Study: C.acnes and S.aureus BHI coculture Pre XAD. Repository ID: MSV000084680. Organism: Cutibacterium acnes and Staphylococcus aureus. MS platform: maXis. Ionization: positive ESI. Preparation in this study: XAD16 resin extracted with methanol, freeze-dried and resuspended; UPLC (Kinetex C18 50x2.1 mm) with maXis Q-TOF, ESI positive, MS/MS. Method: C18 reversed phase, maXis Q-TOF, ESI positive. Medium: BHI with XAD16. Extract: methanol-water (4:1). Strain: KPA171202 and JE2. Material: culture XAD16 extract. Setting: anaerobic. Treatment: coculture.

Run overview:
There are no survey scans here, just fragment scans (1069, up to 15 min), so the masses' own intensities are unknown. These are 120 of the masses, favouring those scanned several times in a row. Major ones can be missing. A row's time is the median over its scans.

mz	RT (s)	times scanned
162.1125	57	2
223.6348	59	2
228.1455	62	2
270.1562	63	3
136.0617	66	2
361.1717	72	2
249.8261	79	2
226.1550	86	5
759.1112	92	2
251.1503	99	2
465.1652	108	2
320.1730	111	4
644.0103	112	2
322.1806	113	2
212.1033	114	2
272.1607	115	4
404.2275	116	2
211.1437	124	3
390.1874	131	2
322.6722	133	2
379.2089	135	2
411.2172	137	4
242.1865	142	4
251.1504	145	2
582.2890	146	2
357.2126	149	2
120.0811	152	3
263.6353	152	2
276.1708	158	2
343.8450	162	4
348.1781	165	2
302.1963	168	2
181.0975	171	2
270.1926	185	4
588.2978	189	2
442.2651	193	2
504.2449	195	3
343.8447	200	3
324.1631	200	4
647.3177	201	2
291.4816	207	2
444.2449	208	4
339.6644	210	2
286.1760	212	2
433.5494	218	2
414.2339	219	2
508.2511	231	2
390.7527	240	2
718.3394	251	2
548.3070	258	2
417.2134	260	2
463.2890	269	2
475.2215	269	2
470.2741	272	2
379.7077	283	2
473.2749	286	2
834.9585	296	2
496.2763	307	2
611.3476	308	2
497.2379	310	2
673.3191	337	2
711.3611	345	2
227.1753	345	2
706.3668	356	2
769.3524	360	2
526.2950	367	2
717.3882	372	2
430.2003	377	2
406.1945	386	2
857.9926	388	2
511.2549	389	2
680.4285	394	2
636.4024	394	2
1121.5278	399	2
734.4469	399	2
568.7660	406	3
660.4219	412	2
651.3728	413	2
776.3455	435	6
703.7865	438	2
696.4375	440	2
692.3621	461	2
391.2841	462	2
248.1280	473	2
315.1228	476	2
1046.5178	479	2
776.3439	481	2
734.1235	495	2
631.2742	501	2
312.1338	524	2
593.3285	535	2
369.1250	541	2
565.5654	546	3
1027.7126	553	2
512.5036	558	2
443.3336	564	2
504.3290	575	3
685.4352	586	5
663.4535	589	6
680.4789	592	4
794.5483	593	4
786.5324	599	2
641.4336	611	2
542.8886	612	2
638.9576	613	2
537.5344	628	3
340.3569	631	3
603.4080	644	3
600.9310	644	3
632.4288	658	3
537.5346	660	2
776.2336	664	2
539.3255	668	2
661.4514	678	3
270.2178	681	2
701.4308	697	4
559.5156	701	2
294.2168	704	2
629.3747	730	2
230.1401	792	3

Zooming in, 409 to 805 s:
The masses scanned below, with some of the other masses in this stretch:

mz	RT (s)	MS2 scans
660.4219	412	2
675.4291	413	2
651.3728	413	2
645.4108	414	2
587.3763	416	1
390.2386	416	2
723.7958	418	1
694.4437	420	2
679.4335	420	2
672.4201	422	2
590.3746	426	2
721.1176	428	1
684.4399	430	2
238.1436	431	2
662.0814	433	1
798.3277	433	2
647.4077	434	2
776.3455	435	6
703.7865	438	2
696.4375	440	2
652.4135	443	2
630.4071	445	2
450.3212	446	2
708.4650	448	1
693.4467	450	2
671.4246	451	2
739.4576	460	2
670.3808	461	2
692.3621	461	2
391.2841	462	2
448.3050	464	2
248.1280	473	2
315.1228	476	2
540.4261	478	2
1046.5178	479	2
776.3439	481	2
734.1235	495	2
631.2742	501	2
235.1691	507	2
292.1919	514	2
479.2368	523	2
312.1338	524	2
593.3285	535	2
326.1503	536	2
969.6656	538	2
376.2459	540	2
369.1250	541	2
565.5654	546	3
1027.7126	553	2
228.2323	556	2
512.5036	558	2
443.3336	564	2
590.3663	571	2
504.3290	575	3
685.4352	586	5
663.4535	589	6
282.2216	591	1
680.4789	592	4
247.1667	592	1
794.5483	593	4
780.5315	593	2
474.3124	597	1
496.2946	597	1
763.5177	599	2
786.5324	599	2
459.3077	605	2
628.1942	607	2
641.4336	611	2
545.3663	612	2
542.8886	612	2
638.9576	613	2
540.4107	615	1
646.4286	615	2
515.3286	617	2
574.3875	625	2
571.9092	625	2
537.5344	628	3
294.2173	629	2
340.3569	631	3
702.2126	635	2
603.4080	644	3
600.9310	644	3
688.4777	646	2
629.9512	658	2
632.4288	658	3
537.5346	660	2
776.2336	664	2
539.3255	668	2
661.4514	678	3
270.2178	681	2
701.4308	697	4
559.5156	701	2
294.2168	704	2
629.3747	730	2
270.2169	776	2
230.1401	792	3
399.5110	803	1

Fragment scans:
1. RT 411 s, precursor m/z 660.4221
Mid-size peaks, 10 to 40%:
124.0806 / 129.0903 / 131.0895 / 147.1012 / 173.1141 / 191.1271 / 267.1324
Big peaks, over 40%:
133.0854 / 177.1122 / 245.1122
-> Unassigned.

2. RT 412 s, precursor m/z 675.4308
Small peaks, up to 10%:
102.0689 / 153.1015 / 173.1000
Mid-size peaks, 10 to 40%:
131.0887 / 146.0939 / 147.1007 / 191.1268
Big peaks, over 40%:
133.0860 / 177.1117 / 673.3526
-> By mass alone: 133.0860 C6H13O3+. Commonly read as 133.0860 (polyethylene glycol unit), though other structures fit.

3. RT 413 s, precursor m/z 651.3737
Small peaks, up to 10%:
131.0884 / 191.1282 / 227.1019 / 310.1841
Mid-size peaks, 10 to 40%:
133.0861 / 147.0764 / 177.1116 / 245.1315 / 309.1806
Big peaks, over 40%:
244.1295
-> Tentative composition C31H51N6O9+. Another ion of the same compound would help confirm this.
Peaks: 147.0764: C5H11N2O3+; 227.1019: C10H15N2O4+; 244.1295: C10H18N3O4+; 309.1806: C16H25N2O4+

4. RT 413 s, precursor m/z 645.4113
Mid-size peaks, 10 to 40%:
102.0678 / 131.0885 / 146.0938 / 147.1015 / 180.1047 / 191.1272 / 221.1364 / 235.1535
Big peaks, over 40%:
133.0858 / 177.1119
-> By mass alone: 147.1015 C7H15O3+, 133.0858 C6H13O3+. Commonly read as 133.0858 (polyethylene glycol unit), though other structures fit.

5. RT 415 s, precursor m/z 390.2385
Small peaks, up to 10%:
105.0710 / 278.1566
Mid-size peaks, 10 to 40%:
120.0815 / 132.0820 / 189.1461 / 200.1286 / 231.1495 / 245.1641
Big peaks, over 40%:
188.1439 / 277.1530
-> Tentative composition C21H32N3O4+.
Peaks: 120.0815: C8H10N+; 188.1439: C13H18N+; 200.1286: C10H18NO3+; 231.1495: C14H19N2O+; 245.1641: C15H21N2O+

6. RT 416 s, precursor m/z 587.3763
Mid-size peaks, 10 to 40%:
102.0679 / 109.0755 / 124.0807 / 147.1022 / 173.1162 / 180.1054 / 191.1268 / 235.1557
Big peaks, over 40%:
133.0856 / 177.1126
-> By mass alone: 147.1022 C7H15O3+, 109.0755 C6H9N2+. Candidate ion formulas, none certain: C27H51N6O8+ 0.14.

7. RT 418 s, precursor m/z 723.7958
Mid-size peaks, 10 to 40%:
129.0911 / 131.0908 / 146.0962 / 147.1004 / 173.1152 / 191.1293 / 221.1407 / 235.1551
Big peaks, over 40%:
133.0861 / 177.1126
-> By mass alone: 146.0962 C10H12N+, 133.0861 C6H13O3+, 129.0911 C7H13O2+. Commonly read as 133.0861 (polyethylene glycol unit), though other structures fit.

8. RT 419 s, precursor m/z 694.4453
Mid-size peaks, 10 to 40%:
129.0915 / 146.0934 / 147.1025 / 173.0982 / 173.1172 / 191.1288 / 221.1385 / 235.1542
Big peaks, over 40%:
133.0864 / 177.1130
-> By mass alone: 173.1172 C9H17O3+, 133.0864 C6H13O3+, 129.0915 C7H13O2+. Commonly read as 133.0864 (polyethylene glycol unit), though other structures fit.

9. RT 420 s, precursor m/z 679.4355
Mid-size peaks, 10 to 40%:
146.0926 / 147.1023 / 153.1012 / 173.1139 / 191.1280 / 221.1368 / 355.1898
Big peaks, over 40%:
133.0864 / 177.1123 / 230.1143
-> By mass alone: 147.1023 C7H15O3+, 133.0864 C6H13O3+. Commonly read as 133.0864 (polyethylene glycol unit), though other structures fit.

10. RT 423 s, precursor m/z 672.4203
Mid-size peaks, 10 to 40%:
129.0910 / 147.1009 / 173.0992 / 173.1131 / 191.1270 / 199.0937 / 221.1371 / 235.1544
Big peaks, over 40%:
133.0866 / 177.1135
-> By mass alone: 133.0866 C6H13O3+, 129.0910 C7H13O2+. Commonly read as 133.0866 (polyethylene glycol unit), though other structures fit.

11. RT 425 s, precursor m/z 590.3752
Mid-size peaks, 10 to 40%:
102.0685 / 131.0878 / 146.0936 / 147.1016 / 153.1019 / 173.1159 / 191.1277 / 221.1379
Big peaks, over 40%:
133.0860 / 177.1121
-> By mass alone: 147.1016 C7H15O3+, 133.0860 C6H13O3+. Commonly read as 133.0860 (polyethylene glycol unit), though other structures fit.

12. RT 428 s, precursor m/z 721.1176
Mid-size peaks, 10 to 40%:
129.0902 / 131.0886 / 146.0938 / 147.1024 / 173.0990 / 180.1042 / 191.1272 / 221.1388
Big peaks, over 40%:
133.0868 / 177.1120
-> Not annotated.

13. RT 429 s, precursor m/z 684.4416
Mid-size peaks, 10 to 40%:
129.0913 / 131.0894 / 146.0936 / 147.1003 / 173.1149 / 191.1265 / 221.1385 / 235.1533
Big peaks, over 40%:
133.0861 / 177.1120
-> By mass alone: 133.0861 C6H13O3+, 129.0913 C7H13O2+. Commonly read as 133.0861 (polyethylene glycol unit), though other structures fit.

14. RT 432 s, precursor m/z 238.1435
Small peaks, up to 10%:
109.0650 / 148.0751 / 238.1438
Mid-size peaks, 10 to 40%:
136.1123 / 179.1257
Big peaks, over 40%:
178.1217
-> Ion C13H20NO3+, likely [M+H]+ of C13H19NO3; structure open. This scan alone may not settle the call.
Peaks: 109.0650: C7H9O+; 136.1123: C9H14N+; 148.0751: C9H10NO+ loss of C4H10O2; 178.1217: C11H16NO+ loss of C2H4O2; 238.1438: C13H20NO3+ (precursor)

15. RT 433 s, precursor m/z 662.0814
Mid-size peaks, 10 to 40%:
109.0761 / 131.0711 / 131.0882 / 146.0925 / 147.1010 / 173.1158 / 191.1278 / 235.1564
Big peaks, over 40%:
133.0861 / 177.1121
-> By mass alone: 146.0925 C5H12N3O2+, 133.0861 C6H13O3+, 109.0761 C6H9N2+. Commonly read as 133.0861 (polyethylene glycol unit), though other structures fit.

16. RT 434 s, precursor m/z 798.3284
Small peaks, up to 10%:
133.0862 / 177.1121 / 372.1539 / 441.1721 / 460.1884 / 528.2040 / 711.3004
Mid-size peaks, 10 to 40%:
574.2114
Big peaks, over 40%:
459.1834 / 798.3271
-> Ion C35H49N7NaO13+, likely [M+Na]+ of C35H49N7O13; structure open. Another ion of the same compound would help confirm this.
Peaks: 133.0862: C6H13O3+; 177.1121: C8H17O4+; 711.3004: C34H43N6O11+; 798.3271: C35H49N7NaO13+ (precursor)

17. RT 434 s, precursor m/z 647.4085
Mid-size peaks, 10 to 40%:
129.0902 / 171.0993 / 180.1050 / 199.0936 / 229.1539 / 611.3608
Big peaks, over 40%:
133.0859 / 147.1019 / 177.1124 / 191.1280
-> By mass alone: 147.1019 C7H15O3+, 133.0859 C6H13O3+. Commonly read as 133.0859 (polyethylene glycol unit), though other structures fit.

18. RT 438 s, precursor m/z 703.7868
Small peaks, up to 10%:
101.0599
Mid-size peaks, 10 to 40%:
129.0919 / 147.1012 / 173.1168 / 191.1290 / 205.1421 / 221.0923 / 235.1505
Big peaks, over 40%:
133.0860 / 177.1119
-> By mass alone: 133.0860 C6H13O3+, 101.0599 C5H9O2+. Commonly read as 133.0860 (polyethylene glycol unit), though other structures fit.

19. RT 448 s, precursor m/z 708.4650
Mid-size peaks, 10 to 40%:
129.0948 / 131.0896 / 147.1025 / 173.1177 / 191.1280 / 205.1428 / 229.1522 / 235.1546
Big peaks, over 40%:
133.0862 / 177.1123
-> By mass alone: 173.1177 C9H17O3+, 133.0862 C6H13O3+. Commonly read as 133.0862 (polyethylene glycol unit), though other structures fit.

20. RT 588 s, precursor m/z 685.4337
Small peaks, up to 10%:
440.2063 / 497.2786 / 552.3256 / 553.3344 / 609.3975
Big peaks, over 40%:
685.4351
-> Tentative composition C42H63NaO4P+. Another ion of the same compound would help confirm this.

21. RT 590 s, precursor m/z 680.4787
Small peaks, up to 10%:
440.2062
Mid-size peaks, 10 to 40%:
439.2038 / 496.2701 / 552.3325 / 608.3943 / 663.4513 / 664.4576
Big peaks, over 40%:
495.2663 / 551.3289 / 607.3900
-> Likely Tris(2,4-di-tert-butylphenyl)phosphate, CC(C)(C)c1ccc(OP(=O)(Oc2ccc(C(C)(C)C)cc2C(C)(C)C)Oc2ccc(C(C)(C)C)cc2C(C)(C)C)c(C(C)(C)C)c1 (C42H63O4P, [M+NH4]+).
Peaks: 439.2038: C26H32O4P+; 495.2663: C30H40O4P+; 551.3289: C34H48O4P+; 607.3900: C38H56O4P+ loss of C4H11N; 663.4513: C42H64O4P+ loss of NH3
Ranked candidates for C42H63O4P [M+NH4]+: Tris(2,4-di-tert-butylphenyl)phosphate, CC(C)(C)c1ccc(OP(=O)(Oc2ccc(C(C)(C)C)cc2C(C)(C)C)Oc2ccc(C(C)(C)C)cc2C(C)(C)C)c(C(C)(C)C)c1 80%; not listed 20%

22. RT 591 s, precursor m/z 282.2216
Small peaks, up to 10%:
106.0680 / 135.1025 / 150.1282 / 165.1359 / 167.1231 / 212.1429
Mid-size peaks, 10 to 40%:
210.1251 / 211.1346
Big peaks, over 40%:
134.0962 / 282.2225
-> Ion C20H28N+, likely [M+H]+ of C20H27N; structure open. This scan alone may not settle the call.
Peaks: 134.0962: C9H12N+; 150.1282: C10H16N+; 211.1346: C15H17N+•; 212.1429: C15H18N+ loss of C5H10; 282.2225: C20H28N+ (precursor)
Ranked candidates for C20H27N [M+H]+: N-phenyl-4-(2,4,4-trimethylpentan-2-yl)aniline, CC(C)(C)CC(C)(C)c1ccc(Nc2ccccc2)cc1 17%; DBDPA, CC(C)(C)c1ccc(Nc2ccc(C(C)(C)C)cc2)cc1 13%; N-butan-2-yl-2,4,6-trimethyl-N-(4-methylphenyl)aniline, CCC(C)N(c1ccc(C)cc1)c1c(C)cc(C)cc1C 4%; not listed 66%

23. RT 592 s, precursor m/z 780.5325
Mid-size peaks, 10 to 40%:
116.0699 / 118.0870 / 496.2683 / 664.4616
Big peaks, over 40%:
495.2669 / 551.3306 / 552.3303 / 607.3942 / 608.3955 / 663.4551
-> By mass alone: 118.0870 C5H12NO2+, 116.0699 C5H10NO2+.

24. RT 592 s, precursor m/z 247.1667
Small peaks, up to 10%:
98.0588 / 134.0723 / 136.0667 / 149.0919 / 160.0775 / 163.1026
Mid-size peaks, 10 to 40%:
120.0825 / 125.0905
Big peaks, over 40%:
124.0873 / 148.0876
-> Tentative composition C12H19N6+. Another ion of the same compound would help confirm this.
Peaks: 124.0873: C6H10N3+; 148.0876: C8H10N3+ loss of C4H9N3

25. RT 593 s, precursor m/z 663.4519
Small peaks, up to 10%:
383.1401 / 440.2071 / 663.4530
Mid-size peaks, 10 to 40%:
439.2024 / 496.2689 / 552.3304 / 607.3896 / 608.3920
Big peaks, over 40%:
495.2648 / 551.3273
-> Elutes with scan 21, and the two masses fit one molecule, C42H63O4P, as [M+NH4]+ there and [M+H]+ here. [M+H]+, C42H63O4P, CC(C)(C)c1ccc(OP(=O)(Oc2ccc(C(C)(C)C)cc2C(C)(C)C)Oc2ccc(C(C)(C)C)cc2C(C)(C)C)c(C(C)(C)C)c1, Tris(2,4-di-tert-butylphenyl)phosphate [level 2].
Peaks: 383.1401: C22H24O4P+; 439.2024: C26H32O4P+; 495.2648: C30H40O4P+; 551.3273: C34H48O4P+; 607.3896: C38H56O4P+ loss of C4H8; 663.4530: C42H64O4P+ (precursor)

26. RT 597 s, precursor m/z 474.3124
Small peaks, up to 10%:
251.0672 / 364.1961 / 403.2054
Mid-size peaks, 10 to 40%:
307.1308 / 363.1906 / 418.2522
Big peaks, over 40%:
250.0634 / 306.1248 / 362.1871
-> Ion C28H45NO3P+, likely [M+H]+ of C28H44NO3P; structure open. This scan alone may not settle the call.
Peaks: 250.0634: C12H13NO3P+; 306.1248: C16H21NO3P+; 362.1871: C20H29NO3P+; 418.2522: C24H37NO3P+ loss of C4H8
Ranked candidates for C28H44NO3P [M+H]+: CC(C)(C)c1ccc(OP(N)(=O)Oc2ccc(C(C)(C)C)cc2C(C)(C)C)c(C(C)(C)C)c1 (in silico) 11%; not listed 89%

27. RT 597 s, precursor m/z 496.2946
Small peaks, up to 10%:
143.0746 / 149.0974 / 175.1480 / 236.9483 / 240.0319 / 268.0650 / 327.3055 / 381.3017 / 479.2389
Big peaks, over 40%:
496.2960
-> Comes out with scan 26, and the two masses fit one molecule, C28H44NO3P, as [M+H]+ there and [M+Na]+ here. The ion is then C28H44NNaO3P+.

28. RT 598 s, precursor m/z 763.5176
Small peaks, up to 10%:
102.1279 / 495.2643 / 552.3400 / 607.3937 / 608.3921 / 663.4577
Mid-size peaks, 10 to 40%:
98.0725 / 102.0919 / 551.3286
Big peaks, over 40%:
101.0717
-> By mass alone: 102.1279 C6H16N+, 102.0919 C5H12NO+, 101.0717 C4H9N2O+.

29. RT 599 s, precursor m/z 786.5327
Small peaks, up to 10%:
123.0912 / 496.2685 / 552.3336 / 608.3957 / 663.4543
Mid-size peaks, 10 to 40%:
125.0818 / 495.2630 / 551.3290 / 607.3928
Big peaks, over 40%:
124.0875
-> By mass alone: 125.0818 C5H9N4+, 123.0912 C7H11N2+.

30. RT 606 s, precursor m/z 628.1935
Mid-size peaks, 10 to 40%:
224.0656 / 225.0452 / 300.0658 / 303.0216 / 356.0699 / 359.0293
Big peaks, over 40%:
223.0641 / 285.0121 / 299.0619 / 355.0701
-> Reads as siloxane background ion.

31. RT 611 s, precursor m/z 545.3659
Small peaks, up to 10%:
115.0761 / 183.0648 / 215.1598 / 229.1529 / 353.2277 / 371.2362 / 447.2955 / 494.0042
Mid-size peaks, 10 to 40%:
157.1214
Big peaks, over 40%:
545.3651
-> Tentative composition C27H54NaO9+. Another ion of the same compound would help confirm this.

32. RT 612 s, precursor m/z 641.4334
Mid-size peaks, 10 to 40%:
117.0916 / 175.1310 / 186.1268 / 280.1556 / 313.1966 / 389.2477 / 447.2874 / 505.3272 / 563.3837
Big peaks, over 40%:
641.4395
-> By mass alone: 117.0916 C6H13O2+.

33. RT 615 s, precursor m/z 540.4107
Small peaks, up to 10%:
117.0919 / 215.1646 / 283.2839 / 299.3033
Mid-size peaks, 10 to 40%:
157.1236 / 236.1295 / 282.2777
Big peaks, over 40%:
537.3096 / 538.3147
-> Tentative composition C27H58NO9+. Some main peaks are unassigned, so the spectrum may be mixed.

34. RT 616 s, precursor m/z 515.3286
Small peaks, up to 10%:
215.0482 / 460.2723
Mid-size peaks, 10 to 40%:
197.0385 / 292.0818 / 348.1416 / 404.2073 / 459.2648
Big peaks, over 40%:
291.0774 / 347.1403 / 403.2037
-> Ion C31H48O4P+, likely [M+H]+ of C31H47O4P; structure open.
Peaks: 291.0774: C15H16O4P+; 347.1403: C19H24O4P+; 403.2037: C23H32O4P+; 459.2648: C27H40O4P+ loss of C4H8
Ranked candidates for C31H47O4P [M+H]+: CC(=O)CP(=O)(Oc1ccc(C(C)(C)C)cc1C(C)(C)C)Oc1ccc(C(C)(C)C)cc1C(C)(C)C (in silico) 6%; CC(C)(C)c1cc2c(c(C(C)(C)C)c1)OP(=O)(O)Oc1c(cc(C(C)(C)C)cc1C(C)(C)C)CCC2 6%; not listed 88%

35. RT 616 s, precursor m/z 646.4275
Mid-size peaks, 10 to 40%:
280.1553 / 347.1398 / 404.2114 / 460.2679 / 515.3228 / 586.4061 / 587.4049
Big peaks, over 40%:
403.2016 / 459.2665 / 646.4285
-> Tentative composition C35H61NNaO8+. This scan alone may not settle the call.

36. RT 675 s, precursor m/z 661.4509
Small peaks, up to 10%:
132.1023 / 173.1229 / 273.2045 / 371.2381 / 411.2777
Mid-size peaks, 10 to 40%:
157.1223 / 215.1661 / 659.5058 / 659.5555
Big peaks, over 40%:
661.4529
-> By mass alone: 157.1223 C9H17O2+, 132.1023 C6H14NO2+.

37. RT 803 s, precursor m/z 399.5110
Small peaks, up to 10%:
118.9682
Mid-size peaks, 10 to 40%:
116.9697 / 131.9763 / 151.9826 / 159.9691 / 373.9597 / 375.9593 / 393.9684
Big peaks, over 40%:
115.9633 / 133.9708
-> Reads as inorganic or metal-containing ion.

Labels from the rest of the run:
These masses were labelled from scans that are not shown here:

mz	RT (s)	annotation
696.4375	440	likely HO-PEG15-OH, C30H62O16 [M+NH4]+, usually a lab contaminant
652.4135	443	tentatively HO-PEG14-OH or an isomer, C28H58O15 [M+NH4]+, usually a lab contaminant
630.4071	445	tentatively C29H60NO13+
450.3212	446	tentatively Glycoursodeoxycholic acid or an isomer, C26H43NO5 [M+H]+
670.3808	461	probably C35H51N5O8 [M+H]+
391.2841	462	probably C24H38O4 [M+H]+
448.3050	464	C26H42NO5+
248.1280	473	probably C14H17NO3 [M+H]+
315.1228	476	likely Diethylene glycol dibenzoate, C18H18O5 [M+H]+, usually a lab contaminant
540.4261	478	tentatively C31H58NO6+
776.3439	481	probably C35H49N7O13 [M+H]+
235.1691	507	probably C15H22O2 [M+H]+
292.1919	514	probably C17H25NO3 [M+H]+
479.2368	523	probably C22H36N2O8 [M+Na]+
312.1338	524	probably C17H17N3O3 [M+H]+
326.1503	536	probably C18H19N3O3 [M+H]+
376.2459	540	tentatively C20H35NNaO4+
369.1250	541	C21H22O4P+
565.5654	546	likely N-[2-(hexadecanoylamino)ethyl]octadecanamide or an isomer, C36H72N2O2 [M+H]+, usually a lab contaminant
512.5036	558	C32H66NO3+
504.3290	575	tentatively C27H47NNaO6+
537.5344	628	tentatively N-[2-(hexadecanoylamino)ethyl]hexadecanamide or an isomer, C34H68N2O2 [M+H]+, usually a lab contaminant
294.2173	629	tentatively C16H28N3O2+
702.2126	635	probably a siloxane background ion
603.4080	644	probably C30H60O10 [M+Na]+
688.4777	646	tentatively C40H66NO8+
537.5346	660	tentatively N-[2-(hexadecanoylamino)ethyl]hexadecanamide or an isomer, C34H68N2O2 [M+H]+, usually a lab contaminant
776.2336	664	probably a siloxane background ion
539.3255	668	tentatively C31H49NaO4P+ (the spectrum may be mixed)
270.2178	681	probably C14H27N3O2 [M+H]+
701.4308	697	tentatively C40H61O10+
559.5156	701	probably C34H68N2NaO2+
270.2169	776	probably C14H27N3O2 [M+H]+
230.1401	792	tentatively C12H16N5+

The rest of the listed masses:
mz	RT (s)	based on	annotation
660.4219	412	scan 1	unassigned
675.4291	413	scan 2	unassigned
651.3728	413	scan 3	tentatively C31H51N6O9+
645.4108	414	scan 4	unassigned
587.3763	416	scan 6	unassigned
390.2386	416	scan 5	tentatively C21H32N3O4+
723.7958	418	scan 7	unassigned
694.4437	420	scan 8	unassigned
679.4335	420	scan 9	unassigned
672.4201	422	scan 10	unassigned
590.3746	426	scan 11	unassigned
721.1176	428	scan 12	unassigned
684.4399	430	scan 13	unassigned
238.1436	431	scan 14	probably C13H19NO3 [M+H]+
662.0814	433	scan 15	unassigned
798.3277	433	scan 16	probably C35H49N7O13 [M+Na]+
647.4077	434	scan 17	unassigned
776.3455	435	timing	probably [M+H]+ of the molecule that gives 798.3277 (C35H49N7O13)
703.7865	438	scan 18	unassigned
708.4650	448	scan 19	unassigned
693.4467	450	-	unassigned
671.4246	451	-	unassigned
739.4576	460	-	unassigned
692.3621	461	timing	probably [M+Na]+ of the molecule that gives 670.3808 (C35H51N5O8)
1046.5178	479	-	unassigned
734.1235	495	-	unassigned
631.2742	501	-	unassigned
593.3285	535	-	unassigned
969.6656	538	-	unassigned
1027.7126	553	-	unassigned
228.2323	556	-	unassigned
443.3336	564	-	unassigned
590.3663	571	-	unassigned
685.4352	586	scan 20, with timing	probably [M+Na]+ of the molecule that gives 663.4535 (putatively Tris(2,4-di-tert-butylphenyl)phosphate), usually a lab contaminant
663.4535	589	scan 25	putatively Tris(2,4-di-tert-butylphenyl)phosphate, C42H63O4P [M+H]+, usually a lab contaminant
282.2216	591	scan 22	probably C20H27N [M+H]+
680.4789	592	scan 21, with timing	probably [M+NH4]+ of the molecule that gives 663.4535 (putatively Tris(2,4-di-tert-butylphenyl)phosphate), usually a lab contaminant
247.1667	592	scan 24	tentatively C12H19N6+
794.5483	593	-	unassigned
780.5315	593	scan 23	unassigned
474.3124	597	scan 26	probably C28H44NO3P [M+H]+
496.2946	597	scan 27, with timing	probably [M+Na]+ of the molecule that gives 474.3124 (C28H44NO3P)
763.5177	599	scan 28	unassigned
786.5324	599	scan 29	unassigned
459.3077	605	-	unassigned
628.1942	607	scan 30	probably a siloxane background ion
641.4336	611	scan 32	unassigned
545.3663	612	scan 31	tentatively C27H54NaO9+
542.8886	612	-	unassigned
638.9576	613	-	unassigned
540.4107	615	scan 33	tentatively C27H58NO9+ (the spectrum may be mixed)
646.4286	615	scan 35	tentatively C35H61NNaO8+
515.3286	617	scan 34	probably C31H47O4P [M+H]+
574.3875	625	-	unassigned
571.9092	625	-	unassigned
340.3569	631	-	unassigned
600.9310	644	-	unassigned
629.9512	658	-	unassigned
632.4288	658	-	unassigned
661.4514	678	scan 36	unassigned
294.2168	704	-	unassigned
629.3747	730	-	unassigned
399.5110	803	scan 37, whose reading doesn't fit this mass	unassigned

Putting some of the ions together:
- At 433 s, 2 masses probably come from one molecule, C35H49N7O13: 798.3277 [M+Na]+ and 776.3455 [M+H]+.
- At 461 s, 2 masses probably come from one molecule, C35H51N5O8: 670.3808 [M+H]+ and 692.3621 [M+Na]+.
- At 589 s, 3 masses probably come from one molecule, putatively Tris(2,4-di-tert-butylphenyl)phosphate (C42H63O4P), usually a lab contaminant: 663.4535 [M+H]+, 685.4352 [M+Na]+ and 680.4789 [M+NH4]+.
- At 597 s, 2 masses probably come from one molecule, C28H44NO3P: 474.3124 [M+H]+ and 496.2946 [M+Na]+.